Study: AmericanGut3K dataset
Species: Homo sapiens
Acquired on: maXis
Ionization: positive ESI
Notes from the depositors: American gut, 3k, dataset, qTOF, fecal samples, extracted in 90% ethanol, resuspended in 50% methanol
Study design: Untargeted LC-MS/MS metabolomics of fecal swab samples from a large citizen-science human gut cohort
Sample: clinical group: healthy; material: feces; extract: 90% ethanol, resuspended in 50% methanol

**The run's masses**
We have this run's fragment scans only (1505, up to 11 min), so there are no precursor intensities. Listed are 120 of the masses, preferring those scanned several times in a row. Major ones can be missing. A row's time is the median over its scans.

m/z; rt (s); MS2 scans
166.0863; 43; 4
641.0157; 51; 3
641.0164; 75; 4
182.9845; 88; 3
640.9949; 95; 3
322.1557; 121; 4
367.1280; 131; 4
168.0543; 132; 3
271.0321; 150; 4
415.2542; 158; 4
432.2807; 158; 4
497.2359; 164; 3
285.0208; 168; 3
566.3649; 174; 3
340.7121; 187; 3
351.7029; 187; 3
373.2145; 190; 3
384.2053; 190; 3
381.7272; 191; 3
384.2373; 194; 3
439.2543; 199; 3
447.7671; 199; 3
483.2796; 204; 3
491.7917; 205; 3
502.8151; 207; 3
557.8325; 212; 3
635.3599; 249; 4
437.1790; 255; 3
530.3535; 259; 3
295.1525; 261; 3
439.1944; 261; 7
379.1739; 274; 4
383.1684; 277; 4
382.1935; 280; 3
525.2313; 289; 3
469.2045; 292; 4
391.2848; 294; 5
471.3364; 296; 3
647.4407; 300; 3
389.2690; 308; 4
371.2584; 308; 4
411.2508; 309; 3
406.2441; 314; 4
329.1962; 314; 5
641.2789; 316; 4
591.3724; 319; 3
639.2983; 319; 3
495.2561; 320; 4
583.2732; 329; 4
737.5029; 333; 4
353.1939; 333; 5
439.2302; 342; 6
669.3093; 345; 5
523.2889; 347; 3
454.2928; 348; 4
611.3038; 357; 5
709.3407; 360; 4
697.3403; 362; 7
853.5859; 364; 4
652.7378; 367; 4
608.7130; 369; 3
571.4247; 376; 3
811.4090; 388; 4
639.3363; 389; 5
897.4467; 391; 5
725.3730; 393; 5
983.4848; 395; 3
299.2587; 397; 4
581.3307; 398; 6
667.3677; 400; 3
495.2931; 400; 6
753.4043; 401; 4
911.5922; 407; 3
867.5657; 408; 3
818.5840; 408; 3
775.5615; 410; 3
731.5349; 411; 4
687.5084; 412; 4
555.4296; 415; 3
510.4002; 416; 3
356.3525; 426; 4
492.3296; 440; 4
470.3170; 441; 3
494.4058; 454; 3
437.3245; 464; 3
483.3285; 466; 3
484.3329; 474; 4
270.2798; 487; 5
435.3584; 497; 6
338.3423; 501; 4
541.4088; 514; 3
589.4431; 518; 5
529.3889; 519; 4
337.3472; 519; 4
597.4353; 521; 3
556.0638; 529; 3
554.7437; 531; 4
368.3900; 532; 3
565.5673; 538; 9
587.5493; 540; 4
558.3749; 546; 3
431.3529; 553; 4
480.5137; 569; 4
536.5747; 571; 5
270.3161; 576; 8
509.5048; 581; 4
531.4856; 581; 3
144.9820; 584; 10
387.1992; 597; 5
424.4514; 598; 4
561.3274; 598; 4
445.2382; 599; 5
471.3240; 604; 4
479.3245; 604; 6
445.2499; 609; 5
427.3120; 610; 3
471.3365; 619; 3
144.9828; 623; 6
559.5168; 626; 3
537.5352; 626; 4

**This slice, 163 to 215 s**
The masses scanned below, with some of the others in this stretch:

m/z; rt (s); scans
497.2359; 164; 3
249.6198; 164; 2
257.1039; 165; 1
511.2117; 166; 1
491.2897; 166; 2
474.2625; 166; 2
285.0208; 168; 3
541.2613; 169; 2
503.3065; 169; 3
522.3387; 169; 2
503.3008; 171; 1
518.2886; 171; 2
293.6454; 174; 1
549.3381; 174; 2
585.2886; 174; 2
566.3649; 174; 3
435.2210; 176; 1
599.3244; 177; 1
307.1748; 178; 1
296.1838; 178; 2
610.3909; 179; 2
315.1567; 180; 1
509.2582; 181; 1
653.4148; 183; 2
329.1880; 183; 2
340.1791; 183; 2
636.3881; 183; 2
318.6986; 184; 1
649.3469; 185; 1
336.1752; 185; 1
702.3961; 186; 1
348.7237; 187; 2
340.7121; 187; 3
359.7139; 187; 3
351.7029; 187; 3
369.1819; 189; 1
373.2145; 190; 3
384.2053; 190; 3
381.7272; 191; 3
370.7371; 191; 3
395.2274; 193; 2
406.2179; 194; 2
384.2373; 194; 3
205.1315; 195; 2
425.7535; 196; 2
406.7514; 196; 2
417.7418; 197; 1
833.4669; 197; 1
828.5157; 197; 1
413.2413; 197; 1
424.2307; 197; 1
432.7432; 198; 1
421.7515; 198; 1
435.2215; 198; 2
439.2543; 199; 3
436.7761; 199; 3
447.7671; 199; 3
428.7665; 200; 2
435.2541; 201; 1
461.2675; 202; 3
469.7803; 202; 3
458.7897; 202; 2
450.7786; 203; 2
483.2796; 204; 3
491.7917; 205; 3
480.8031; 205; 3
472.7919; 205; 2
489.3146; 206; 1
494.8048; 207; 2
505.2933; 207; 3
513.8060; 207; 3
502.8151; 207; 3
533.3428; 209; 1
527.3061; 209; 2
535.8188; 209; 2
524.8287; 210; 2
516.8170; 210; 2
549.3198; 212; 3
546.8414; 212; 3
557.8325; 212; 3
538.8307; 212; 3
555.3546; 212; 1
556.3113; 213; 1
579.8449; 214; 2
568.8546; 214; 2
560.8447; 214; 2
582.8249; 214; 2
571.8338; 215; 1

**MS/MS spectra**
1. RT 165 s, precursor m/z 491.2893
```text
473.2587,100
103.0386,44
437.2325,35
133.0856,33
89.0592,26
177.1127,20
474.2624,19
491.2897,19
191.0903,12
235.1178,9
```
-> Ion formula probably C28H44O5P+. The call may need more than this one scan.

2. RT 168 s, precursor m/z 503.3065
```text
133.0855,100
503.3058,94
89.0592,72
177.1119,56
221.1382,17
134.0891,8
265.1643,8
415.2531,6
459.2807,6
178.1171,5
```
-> Level 2: undecaethylene glycol | C22H46O12 | [M+H]+ | OCCOCCOCCOCCOCCOCCOCCOCCOCCOCCOCCO

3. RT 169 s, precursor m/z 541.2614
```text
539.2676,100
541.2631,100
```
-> Comes out with scan 2, and together they fit one molecule, C22H46O12, as [M+H]+ there and [M+K]+ here. The ion is then C22H46KO12+.

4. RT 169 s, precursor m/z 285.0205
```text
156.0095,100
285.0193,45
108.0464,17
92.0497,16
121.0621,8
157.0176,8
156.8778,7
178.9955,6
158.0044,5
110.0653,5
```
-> [M+H]+ of C10H9ClN4O2S; probably Sulfachloropyridazine, Nc1ccc(S(=O)(=O)Nc2ccc(Cl)nn2)cc1 or a near isomer. This scan alone may not settle the call.

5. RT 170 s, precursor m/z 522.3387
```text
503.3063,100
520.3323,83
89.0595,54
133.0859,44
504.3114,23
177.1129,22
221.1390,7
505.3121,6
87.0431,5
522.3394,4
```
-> Fragments with one fitting formula: 133.0859 C6H13O3+, 89.0595 C4H9O2+, 87.0431 C4H7O2+. Often a marker: 133.0859 (polyethylene glycol unit), 89.0595 (polyethylene glycol unit); isomers are possible.

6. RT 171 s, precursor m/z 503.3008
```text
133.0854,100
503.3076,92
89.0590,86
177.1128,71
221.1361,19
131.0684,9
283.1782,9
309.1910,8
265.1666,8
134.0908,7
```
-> Fragments with one fitting formula: 89.0590 C4H9O2+. Often a marker: 89.0590 (polyethylene glycol unit); isomers are possible.

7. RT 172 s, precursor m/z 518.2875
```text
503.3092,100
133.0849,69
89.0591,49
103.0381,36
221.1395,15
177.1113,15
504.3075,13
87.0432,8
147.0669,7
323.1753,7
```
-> Fragments with one fitting formula: 103.0381 C4H7O3+, 89.0591 C4H9O2+, 87.0432 C4H7O2+. Often a marker: 89.0591 (polyethylene glycol unit); isomers are possible.

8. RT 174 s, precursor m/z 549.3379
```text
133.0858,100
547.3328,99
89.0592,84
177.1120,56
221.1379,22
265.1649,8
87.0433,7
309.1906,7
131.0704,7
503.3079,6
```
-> Fragments with one fitting formula: 131.0704 C6H11O3+, 89.0592 C4H9O2+, 87.0433 C4H7O2+. Often a marker: 89.0592 (polyethylene glycol unit); isomers are possible.

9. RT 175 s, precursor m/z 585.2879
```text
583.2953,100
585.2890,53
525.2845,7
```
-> Ion formula probably C24H50KO13+. This scan alone may not settle the call. Some main peaks are unassigned, so the spectrum may be mixed.

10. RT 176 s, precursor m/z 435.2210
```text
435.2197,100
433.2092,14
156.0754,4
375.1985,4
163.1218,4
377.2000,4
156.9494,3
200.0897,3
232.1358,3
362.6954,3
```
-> Neutral losses: C2H4O2 to 375.1985. Ion formula probably C18H36NaO10+. This ion alone may not settle the call.

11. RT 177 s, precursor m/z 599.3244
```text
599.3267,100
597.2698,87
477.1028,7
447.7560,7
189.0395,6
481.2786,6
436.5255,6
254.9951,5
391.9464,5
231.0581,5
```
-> Ion formula probably C25H52NaO14+. This ion alone may not settle the call.

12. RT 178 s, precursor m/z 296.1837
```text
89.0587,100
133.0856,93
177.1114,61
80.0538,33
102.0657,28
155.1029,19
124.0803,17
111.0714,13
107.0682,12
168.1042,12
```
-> Ion C16H26NO4+, likely [M+H]+ of C16H25NO4; structure open. This scan alone may not settle the call.

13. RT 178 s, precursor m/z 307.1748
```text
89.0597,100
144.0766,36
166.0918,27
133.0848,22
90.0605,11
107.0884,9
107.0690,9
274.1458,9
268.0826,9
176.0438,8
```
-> Fragments with one fitting formula: 107.0690 C4H11O3+, 89.0597 C4H9O2+. Often a marker: 89.0597 (polyethylene glycol unit); isomers are possible.

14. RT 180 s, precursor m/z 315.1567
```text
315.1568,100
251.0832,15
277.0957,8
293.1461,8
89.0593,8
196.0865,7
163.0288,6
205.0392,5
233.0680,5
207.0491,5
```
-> Ion formula probably C19H23O4+. This scan alone may not settle the call.

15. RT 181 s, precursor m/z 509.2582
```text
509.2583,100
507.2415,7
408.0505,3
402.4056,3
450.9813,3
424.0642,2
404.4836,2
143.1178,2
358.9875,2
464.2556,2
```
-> Ion formula probably C21H42NaO12+. This ion alone may not settle the call.

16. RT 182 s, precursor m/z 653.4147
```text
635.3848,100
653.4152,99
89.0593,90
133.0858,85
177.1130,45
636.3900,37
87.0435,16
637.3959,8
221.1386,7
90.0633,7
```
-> Fragments with one fitting formula: 89.0593 C4H9O2+, 87.0435 C4H7O2+. Often a marker: 89.0593 (polyethylene glycol unit); isomers are possible.

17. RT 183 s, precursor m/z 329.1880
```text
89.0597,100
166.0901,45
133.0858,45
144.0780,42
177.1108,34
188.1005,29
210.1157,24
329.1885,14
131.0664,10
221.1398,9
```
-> Ion formula probably C19H25N2O3+. This scan alone may not settle the call.

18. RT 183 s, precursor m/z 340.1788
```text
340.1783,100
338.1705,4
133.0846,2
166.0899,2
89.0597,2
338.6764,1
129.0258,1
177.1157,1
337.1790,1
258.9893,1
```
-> Fragments with one fitting formula: 89.0597 C4H9O2+. Often a marker: 89.0597 (polyethylene glycol unit); isomers are possible.

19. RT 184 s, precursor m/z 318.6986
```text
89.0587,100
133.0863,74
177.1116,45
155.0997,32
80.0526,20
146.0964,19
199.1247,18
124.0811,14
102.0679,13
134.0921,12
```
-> Fragments with one fitting formula: 89.0587 C4H9O2+. Often a marker: 89.0587 (polyethylene glycol unit); isomers are possible.

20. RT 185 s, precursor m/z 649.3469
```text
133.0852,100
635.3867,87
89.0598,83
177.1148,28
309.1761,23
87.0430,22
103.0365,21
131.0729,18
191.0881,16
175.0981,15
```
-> Fragments with one fitting formula: 89.0598 C4H9O2+, 87.0430 C4H7O2+. Often a marker: 89.0598 (polyethylene glycol unit); isomers are possible.

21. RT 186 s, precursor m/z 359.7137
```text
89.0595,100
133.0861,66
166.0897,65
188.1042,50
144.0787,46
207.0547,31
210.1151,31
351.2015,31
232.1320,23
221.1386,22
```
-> Fragments with one fitting formula: 133.0861 C6H13O3+, 89.0595 C4H9O2+. Often a marker: 133.0861 (polyethylene glycol unit), 89.0595 (polyethylene glycol unit); isomers are possible.

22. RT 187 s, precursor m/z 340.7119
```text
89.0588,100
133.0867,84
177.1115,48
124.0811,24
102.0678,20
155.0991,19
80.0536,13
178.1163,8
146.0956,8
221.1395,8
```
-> Fragments with one fitting formula: 133.0867 C6H13O3+, 89.0588 C4H9O2+. Often a marker: 133.0867 (polyethylene glycol unit), 89.0588 (polyethylene glycol unit); isomers are possible.

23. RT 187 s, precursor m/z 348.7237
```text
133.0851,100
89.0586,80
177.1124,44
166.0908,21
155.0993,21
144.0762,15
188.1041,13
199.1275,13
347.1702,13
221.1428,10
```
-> Fragments with one fitting formula: 144.0762 C5H10N3O2+, 89.0586 C4H9O2+. Often a marker: 89.0586 (polyethylene glycol unit); isomers are possible.

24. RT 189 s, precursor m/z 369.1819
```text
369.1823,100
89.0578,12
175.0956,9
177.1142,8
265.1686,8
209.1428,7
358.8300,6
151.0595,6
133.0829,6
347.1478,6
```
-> Ion formula probably C21H25N2O4+.

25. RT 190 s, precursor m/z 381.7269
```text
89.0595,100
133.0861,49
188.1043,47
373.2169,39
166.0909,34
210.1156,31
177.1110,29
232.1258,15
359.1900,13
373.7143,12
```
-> Fragments with one fitting formula: 133.0861 C6H13O3+, 89.0595 C4H9O2+. Often a marker: 133.0861 (polyethylene glycol unit), 89.0595 (polyethylene glycol unit); isomers are possible.

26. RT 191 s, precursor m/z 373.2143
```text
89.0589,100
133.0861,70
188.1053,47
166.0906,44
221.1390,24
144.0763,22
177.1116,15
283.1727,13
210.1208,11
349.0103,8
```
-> Likely magnesium adduct ion: MgC11H33N4O8+.

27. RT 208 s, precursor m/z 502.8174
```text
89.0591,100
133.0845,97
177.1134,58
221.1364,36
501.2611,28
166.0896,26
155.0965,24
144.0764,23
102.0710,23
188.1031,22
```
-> Fragments with one fitting formula: 89.0591 C4H9O2+. Often a marker: 89.0591 (polyethylene glycol unit); isomers are possible.

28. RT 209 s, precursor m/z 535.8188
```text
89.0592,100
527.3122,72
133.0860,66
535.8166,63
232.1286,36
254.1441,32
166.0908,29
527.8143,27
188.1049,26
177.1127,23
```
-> Fragments with one fitting formula: 133.0860 C6H13O3+, 89.0592 C4H9O2+. Often a marker: 133.0860 (polyethylene glycol unit), 89.0592 (polyethylene glycol unit); isomers are possible.

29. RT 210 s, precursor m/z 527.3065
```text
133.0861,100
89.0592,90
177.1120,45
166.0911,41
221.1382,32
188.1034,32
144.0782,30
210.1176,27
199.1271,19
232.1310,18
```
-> Ion formula probably C24H47O12+. This scan alone may not settle the call.
Candidates for C24H46O12 [M+H]+, with the chance of each:
C#COCCOCCOCCOCCOCCOCCOCCOCCOCCOCCOCCO: 11%
C=C(C)C(=O)OCCOCCOCCOCCOCCOCCOCCOCCOCCOCCO: 5%
not listed: 84%

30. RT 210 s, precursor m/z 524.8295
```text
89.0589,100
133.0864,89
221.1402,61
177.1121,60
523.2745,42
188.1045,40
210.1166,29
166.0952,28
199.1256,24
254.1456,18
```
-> Fragments with one fitting formula: 133.0864 C6H13O3+, 89.0589 C4H9O2+. Often a marker: 133.0864 (polyethylene glycol unit), 89.0589 (polyethylene glycol unit); isomers are possible.

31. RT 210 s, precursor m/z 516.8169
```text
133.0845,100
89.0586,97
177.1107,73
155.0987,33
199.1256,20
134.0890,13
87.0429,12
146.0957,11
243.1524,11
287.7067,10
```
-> Fragments with one fitting formula: 146.0957 C10H12N+, 89.0586 C4H9O2+, 87.0429 C4H7O2+. Often a marker: 89.0586 (polyethylene glycol unit); isomers are possible.

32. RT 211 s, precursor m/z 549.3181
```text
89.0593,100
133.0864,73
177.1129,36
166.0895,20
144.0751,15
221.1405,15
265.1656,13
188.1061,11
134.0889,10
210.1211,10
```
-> Fragments with one fitting formula: 133.0864 C6H13O3+, 89.0593 C4H9O2+. Often a marker: 133.0864 (polyethylene glycol unit), 89.0593 (polyethylene glycol unit); isomers are possible.

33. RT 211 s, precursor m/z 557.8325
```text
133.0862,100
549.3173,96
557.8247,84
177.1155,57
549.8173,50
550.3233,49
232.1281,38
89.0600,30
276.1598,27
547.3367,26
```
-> Fragments with one fitting formula: 133.0862 C6H13O3+, 89.0600 C4H9O2+. Often a marker: 133.0862 (polyethylene glycol unit), 89.0600 (polyethylene glycol unit); isomers are possible.

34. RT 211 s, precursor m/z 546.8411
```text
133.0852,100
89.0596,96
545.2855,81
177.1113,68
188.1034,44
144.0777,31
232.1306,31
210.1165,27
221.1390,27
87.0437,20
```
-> Fragments with one fitting formula: 89.0596 C4H9O2+, 87.0437 C4H7O2+. Often a marker: 89.0596 (polyethylene glycol unit); isomers are possible.

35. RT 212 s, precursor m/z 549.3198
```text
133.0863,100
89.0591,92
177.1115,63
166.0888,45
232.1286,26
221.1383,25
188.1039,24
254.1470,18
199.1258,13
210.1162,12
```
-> Fragments with one fitting formula: 133.0863 C6H13O3+, 89.0591 C4H9O2+. Often a marker: 133.0863 (polyethylene glycol unit), 89.0591 (polyethylene glycol unit); isomers are possible.

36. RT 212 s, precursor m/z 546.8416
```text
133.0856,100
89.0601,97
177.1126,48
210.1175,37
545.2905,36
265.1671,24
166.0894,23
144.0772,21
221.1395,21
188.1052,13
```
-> Fragments with one fitting formula: 89.0601 C4H9O2+. Often a marker: 89.0601 (polyethylene glycol unit); isomers are possible.

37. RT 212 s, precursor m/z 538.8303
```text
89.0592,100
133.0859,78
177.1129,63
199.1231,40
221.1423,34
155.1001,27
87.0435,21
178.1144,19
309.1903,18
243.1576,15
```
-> Fragments with one fitting formula: 89.0592 C4H9O2+, 87.0435 C4H7O2+. Often a marker: 89.0592 (polyethylene glycol unit); isomers are possible.

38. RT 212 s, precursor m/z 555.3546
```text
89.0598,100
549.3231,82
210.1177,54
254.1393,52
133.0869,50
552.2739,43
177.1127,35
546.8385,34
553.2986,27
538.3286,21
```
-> Ion formula probably C30H51O9+. This scan alone may not settle the call. Some main peaks are unassigned, so the spectrum may be mixed.

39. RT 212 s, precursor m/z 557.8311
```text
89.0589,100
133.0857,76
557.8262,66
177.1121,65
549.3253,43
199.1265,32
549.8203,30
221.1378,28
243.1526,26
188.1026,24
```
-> Fragments with one fitting formula: 89.0589 C4H9O2+. Often a marker: 89.0589 (polyethylene glycol unit); isomers are possible.

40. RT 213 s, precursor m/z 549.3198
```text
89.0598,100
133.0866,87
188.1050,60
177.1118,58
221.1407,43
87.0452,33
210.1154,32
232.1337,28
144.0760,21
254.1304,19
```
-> Fragments with one fitting formula: 144.0760 C5H10N3O2+, 133.0866 C6H13O3+, 89.0598 C4H9O2+. Often a marker: 133.0866 (polyethylene glycol unit), 89.0598 (polyethylene glycol unit); isomers are possible.

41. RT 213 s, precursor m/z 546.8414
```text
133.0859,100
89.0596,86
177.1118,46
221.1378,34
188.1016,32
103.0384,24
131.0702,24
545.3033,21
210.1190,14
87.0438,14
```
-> Fragments with one fitting formula: 133.0859 C6H13O3+, 103.0384 C4H7O3+, 89.0596 C4H9O2+, 87.0438 C4H7O2+. Often a marker: 133.0859 (polyethylene glycol unit), 89.0596 (polyethylene glycol unit); isomers are possible.

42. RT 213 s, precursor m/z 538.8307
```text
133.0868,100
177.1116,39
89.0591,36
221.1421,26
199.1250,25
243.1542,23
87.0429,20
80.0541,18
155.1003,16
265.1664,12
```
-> Fragments with one fitting formula: 89.0591 C4H9O2+, 87.0429 C4H7O2+. Often a marker: 89.0591 (polyethylene glycol unit); isomers are possible.

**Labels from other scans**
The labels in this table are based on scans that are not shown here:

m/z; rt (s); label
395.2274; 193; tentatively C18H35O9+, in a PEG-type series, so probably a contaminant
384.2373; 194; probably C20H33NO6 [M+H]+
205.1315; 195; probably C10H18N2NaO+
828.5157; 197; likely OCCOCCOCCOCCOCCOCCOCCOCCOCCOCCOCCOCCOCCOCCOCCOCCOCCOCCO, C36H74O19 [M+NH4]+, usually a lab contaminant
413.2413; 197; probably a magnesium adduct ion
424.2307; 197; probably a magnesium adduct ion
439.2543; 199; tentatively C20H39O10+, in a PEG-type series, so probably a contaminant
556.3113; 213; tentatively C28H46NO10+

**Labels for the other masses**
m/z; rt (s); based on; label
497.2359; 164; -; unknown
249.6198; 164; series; probably an ethoxylated polymer, one of a series 44.026 Da apart in neutral mass
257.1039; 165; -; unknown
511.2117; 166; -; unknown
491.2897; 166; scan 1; tentatively C28H44O5P+, in a PEG-type series, so probably a contaminant
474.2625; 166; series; probably an ethoxylated polymer, one of a series 44.026 Da apart in neutral mass
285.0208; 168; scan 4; likely Sulfachloropyridazine or an isomer, C10H9ClN4O2S [M+H]+, often an added standard
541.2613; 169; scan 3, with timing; probably [M+K]+ of the molecule that gives 503.3065 (putatively undecaethylene glycol), usually a lab contaminant
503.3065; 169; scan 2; putatively undecaethylene glycol, C22H46O12 [M+H]+, usually a lab contaminant
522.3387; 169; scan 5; unknown
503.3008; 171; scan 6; unknown
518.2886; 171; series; probably an ethoxylated polymer, one of a series 44.026 Da apart in neutral mass
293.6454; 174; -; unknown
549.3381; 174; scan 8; unknown
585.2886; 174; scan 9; tentatively C24H50KO13+ (the spectrum may be mixed)
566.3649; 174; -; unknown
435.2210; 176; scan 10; tentatively C18H36NaO10+
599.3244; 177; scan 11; tentatively C25H52NaO14+
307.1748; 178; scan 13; unknown
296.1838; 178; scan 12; probably C16H25NO4 [M+H]+
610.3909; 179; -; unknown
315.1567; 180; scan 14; tentatively C19H23O4+
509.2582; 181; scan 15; tentatively C21H42NaO12+
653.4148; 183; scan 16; unknown
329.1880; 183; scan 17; tentatively C19H25N2O3+
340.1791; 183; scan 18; unknown
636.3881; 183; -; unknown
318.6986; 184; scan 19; unknown
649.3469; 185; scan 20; unknown
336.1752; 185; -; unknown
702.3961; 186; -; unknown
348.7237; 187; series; probably an ethoxylated polymer, one of a series 44.026 Da apart in neutral mass
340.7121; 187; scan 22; unknown
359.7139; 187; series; probably an ethoxylated polymer, one of a series 44.026 Da apart in neutral mass
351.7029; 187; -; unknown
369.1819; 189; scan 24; tentatively C21H25N2O4+
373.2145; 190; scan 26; probably a magnesium adduct ion
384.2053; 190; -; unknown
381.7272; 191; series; probably an ethoxylated polymer, one of a series 44.026 Da apart in neutral mass
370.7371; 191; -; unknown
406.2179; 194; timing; probably [M+Na]+ of the molecule that gives 384.2373 (C20H33NO6)
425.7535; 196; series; probably an ethoxylated polymer, one of a series 44.026 Da apart in neutral mass
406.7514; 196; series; probably an ethoxylated polymer, one of a series 44.026 Da apart in neutral mass
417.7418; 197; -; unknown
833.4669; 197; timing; probably [M+Na]+ of the molecule that gives 828.5157 (C36H74O19), usually a lab contaminant
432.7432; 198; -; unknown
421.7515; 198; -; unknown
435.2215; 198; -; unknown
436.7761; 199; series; probably an ethoxylated polymer, one of a series 44.026 Da apart in neutral mass
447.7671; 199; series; probably an ethoxylated polymer, one of a series 44.026 Da apart in neutral mass
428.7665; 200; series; probably an ethoxylated polymer, one of a series 44.026 Da apart in neutral mass
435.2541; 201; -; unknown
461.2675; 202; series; probably an ethoxylated polymer, one of a series 44.026 Da apart in neutral mass
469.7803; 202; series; probably an ethoxylated polymer, one of a series 44.026 Da apart in neutral mass
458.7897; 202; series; probably an ethoxylated polymer, one of a series 44.026 Da apart in neutral mass
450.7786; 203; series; probably an ethoxylated polymer, one of a series 44.026 Da apart in neutral mass
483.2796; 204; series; probably an ethoxylated polymer, one of a series 44.026 Da apart in neutral mass
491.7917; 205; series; probably an ethoxylated polymer, one of a series 44.026 Da apart in neutral mass
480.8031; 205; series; probably an ethoxylated polymer, one of a series 44.026 Da apart in neutral mass
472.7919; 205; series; probably an ethoxylated polymer, one of a series 44.026 Da apart in neutral mass
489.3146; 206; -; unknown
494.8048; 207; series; probably an ethoxylated polymer, one of a series 44.026 Da apart in neutral mass
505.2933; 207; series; probably an ethoxylated polymer, one of a series 44.026 Da apart in neutral mass
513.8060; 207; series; probably an ethoxylated polymer, one of a series 44.026 Da apart in neutral mass
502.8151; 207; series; probably an ethoxylated polymer, one of a series 44.026 Da apart in neutral mass
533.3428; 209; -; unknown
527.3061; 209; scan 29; tentatively C24H47O12+, in a PEG-type series, so probably a contaminant
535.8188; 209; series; probably an ethoxylated polymer, one of a series 44.026 Da apart in neutral mass
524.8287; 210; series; probably an ethoxylated polymer, one of a series 44.026 Da apart in neutral mass
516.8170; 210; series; probably an ethoxylated polymer, one of a series 44.026 Da apart in neutral mass
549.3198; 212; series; probably an ethoxylated polymer, one of a series 44.026 Da apart in neutral mass
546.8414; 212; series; probably an ethoxylated polymer, one of a series 44.026 Da apart in neutral mass
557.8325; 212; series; probably an ethoxylated polymer, one of a series 44.026 Da apart in neutral mass
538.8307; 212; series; probably an ethoxylated polymer, one of a series 44.026 Da apart in neutral mass
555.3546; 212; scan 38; tentatively C30H51O9+ (the spectrum may be mixed)
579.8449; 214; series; probably an ethoxylated polymer, one of a series 44.026 Da apart in neutral mass
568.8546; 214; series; probably an ethoxylated polymer, one of a series 44.026 Da apart in neutral mass
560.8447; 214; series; probably an ethoxylated polymer, one of a series 44.026 Da apart in neutral mass
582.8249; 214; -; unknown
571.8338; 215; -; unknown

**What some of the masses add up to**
- At 169 s, 2 masses probably come from one molecule, putatively undecaethylene glycol (C22H46O12), usually a lab contaminant: 503.3065 [M+H]+ and 541.2613 [M+K]+.
- At 194 s, 2 masses probably come from one molecule, C20H33NO6: 384.2373 [M+H]+ and 406.2179 [M+Na]+.
- At 197 s, 2 masses probably come from one molecule, likely OCCOCCOCCOCCOCCOCCOCCOCCOCCOCCOCCOCCOCCOCCOCCOCCOCCOCCO (C36H74O19), usually a lab contaminant: 828.5157 [M+NH4]+ and 833.4669 [M+Na]+.